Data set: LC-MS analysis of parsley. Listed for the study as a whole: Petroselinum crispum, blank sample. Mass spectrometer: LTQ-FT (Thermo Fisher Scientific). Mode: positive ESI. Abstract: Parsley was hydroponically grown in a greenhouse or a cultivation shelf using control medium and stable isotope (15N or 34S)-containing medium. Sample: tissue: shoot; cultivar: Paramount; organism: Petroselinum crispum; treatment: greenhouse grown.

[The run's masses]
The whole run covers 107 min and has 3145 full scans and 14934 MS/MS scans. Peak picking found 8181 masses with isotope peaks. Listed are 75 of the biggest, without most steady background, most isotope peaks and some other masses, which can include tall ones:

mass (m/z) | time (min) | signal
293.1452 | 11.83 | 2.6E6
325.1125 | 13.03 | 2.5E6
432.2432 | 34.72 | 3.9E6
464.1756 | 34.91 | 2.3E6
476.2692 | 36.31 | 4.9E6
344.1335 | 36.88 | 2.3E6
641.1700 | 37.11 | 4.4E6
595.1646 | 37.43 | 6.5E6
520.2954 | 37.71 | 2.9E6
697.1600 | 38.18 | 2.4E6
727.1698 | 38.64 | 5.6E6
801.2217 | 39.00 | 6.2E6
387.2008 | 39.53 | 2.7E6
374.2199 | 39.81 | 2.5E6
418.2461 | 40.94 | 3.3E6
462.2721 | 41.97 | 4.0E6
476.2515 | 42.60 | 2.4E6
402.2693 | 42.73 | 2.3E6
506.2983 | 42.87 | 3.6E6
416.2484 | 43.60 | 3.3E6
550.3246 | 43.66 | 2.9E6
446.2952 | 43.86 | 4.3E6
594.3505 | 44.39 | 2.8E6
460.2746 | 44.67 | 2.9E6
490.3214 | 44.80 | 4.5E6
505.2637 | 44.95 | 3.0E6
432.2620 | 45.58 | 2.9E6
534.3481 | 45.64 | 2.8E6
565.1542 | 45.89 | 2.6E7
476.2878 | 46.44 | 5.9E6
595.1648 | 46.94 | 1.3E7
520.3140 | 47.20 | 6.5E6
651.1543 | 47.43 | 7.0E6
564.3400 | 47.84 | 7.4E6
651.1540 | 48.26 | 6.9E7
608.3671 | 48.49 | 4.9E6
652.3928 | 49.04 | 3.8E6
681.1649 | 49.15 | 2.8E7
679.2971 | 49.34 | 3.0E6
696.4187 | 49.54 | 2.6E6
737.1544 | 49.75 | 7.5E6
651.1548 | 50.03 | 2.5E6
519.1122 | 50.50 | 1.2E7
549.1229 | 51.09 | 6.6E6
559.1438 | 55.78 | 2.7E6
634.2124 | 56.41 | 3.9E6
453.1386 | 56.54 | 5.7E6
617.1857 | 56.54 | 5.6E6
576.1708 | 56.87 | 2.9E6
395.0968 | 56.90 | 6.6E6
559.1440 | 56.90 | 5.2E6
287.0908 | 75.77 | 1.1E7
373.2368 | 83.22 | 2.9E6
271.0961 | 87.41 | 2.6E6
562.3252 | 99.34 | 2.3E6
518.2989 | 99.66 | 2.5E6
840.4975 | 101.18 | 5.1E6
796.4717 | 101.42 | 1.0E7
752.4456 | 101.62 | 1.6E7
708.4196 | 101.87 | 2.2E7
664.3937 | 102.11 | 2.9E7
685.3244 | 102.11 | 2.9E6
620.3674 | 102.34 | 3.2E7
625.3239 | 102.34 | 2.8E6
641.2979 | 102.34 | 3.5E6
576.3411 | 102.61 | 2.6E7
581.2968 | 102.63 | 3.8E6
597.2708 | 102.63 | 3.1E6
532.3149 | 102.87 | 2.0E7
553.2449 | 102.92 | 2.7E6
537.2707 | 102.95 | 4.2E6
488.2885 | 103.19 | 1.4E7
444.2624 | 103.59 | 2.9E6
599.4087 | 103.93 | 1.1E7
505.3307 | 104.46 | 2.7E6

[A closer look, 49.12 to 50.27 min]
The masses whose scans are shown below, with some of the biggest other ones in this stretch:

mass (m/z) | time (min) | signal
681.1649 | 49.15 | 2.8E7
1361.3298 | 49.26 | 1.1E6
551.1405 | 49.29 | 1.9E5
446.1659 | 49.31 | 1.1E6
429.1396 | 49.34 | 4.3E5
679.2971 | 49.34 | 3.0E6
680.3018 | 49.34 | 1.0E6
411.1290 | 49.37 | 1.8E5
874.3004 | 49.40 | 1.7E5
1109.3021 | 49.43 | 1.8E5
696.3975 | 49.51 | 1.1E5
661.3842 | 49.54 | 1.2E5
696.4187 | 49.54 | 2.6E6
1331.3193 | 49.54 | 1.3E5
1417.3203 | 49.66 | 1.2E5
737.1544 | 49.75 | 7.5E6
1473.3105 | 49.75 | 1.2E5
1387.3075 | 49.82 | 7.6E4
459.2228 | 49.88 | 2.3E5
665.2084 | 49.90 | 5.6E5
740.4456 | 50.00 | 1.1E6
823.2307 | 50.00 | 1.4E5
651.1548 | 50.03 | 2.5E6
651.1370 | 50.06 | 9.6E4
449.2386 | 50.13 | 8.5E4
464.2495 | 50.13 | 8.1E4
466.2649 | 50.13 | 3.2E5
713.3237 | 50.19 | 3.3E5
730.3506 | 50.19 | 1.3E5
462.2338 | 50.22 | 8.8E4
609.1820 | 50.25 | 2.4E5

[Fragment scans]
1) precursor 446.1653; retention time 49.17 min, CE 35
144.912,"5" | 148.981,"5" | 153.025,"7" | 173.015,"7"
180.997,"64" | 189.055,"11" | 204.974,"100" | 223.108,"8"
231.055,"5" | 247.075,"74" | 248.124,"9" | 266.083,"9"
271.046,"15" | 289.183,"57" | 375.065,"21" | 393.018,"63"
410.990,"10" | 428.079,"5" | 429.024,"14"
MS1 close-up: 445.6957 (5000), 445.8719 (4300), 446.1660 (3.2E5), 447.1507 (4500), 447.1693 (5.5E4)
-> Composition C19H28NO11+; not identified further. This scan alone may not settle the call. Much of the strong signal is not assigned to this ion.

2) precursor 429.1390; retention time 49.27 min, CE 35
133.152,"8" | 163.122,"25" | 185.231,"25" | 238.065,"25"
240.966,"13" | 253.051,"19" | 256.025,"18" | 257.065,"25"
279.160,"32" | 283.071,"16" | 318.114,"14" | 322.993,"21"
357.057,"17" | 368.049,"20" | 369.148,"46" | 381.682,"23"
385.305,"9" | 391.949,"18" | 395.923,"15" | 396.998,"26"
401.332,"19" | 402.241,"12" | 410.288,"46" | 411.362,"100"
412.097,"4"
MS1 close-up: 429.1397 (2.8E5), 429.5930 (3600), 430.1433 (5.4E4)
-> Composition C19H25O11+; not identified further. This ion alone may not settle the call. Much of the strong signal is not assigned to this ion.

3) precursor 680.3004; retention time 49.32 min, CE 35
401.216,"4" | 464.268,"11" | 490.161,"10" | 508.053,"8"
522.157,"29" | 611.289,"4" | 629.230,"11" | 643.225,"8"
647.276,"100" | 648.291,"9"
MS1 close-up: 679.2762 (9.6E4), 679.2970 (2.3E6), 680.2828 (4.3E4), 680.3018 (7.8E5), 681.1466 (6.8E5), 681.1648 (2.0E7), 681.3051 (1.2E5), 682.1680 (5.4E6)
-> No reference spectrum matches. Formula: undetermined.

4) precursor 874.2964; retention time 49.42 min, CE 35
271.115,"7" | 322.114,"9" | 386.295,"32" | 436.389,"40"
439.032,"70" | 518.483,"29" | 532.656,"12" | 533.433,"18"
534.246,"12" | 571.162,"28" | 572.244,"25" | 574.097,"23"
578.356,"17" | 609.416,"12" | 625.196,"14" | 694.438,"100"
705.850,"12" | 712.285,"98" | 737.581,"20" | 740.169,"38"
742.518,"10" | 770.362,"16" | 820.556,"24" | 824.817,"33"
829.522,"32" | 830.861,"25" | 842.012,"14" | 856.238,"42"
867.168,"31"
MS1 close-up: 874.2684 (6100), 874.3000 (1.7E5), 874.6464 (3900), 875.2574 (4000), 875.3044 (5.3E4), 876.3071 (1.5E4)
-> Composition C38H52NO22+; not identified further. This ion alone may not settle the call. Much of the strong signal is not assigned to this ion.

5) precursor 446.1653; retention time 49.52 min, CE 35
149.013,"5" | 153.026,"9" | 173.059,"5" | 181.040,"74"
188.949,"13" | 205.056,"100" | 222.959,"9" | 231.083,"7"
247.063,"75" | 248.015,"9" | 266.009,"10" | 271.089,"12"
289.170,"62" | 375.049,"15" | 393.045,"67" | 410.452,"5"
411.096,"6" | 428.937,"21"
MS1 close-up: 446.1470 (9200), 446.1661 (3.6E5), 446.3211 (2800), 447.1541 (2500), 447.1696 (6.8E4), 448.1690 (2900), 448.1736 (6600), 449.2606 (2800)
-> Composition C19H28NO11+; not identified further. This scan alone may not settle the call. Much of the strong signal is not assigned to this ion.

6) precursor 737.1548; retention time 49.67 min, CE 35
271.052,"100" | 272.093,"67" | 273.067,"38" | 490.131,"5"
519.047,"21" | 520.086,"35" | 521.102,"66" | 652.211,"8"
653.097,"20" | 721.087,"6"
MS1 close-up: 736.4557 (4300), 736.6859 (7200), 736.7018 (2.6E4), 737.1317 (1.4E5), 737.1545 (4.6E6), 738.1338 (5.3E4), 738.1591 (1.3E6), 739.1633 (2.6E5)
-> Tentative composition C32H33O20+. This scan alone may not settle the call.

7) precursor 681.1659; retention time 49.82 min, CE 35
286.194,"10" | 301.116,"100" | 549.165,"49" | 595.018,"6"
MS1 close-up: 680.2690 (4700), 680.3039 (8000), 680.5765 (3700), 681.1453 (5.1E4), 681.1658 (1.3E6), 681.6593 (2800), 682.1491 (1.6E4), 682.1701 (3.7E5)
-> Composition C30H33O18+; not identified further. This scan alone may not settle the call.

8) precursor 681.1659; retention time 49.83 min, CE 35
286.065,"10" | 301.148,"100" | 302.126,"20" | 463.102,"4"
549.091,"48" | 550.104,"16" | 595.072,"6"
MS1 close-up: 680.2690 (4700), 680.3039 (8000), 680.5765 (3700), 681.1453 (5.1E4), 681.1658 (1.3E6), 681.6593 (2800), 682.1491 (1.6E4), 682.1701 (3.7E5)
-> Composition C30H33O18+; not identified further. This scan alone may not settle the call.

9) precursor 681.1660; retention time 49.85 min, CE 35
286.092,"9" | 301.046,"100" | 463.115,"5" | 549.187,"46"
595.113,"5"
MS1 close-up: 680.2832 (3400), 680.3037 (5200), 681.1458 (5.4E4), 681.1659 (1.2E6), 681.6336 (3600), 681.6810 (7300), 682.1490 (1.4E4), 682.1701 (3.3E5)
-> Composition C30H33O18+; not identified further. This scan alone may not settle the call. Much of the strong signal is not assigned to this ion.

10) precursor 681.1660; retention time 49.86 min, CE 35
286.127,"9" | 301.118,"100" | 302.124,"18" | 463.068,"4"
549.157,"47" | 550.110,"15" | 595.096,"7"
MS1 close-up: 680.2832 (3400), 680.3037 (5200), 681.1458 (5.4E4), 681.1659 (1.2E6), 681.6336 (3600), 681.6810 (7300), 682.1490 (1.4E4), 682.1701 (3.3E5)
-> Composition C30H33O18+; not identified further. This scan alone may not settle the call. Much of the strong signal is not assigned to this ion.

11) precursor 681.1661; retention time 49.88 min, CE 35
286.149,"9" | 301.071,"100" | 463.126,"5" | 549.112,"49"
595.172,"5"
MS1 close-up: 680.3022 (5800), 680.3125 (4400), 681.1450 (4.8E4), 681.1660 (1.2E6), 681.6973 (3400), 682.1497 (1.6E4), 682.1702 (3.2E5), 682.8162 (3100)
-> Likely formula C30H32O18 ([M+H]+, ion C30H33O18+). This scan alone may not settle the call.
Peak formulas, by exact mass:
- 301.071 C16H13O6+

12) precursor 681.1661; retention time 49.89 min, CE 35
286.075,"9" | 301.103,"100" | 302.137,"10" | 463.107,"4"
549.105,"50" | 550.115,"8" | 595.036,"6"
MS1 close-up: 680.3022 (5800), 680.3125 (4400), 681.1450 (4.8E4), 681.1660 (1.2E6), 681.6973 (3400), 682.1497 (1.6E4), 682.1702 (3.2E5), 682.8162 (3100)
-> Composition C30H33O18+; not identified further. This scan alone may not settle the call.

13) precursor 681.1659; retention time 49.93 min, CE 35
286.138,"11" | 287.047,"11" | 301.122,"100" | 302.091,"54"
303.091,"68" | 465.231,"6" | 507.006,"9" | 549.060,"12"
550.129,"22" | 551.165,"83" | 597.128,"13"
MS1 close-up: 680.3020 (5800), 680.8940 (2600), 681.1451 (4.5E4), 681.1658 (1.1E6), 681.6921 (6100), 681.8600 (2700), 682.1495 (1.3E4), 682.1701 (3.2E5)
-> Composition C30H33O18+; not identified further. This scan alone may not settle the call.

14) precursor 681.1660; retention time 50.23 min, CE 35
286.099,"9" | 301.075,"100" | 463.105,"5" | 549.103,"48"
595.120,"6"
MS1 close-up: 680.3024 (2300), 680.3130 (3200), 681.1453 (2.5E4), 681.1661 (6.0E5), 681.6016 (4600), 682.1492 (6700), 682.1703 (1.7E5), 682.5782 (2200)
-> Tentative composition C30H33O18+.

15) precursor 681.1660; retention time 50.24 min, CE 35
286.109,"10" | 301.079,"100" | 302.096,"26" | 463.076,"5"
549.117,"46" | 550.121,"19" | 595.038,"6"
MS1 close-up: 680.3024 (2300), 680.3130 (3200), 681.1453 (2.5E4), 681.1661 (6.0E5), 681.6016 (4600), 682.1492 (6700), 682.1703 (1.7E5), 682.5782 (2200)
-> Composition C30H33O18+; not identified further. This scan alone may not settle the call.

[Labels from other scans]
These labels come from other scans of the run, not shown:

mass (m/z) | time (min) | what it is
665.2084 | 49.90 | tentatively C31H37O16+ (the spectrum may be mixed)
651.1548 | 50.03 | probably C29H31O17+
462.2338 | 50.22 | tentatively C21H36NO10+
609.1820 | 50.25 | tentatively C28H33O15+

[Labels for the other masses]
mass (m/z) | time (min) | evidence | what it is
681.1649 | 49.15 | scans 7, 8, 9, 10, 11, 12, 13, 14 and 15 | probably C30H32O18 [M+H]+
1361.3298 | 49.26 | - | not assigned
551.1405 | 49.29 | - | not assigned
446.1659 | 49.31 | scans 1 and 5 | probably C19H28NO11+ (the spectrum may be mixed)
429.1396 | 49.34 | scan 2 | probably C19H25O11+ (the spectrum may be mixed)
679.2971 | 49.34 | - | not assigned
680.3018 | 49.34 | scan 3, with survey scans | probably an isotope peak of 679.2971
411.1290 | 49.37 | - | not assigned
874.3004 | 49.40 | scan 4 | probably C38H52NO22+ (the spectrum may be mixed)
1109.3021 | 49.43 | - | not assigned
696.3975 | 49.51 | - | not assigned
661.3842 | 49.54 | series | likely an ethoxylated polymer, in a series 44.026 Da apart in neutral mass
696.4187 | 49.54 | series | likely an ethoxylated polymer, in a series 44.026 Da apart in neutral mass
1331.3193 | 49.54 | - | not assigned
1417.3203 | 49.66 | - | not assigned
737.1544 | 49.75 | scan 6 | tentatively C32H33O20+
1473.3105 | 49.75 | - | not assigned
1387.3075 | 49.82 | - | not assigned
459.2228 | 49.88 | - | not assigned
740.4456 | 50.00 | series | likely an ethoxylated polymer, in a series 44.026 Da apart in neutral mass
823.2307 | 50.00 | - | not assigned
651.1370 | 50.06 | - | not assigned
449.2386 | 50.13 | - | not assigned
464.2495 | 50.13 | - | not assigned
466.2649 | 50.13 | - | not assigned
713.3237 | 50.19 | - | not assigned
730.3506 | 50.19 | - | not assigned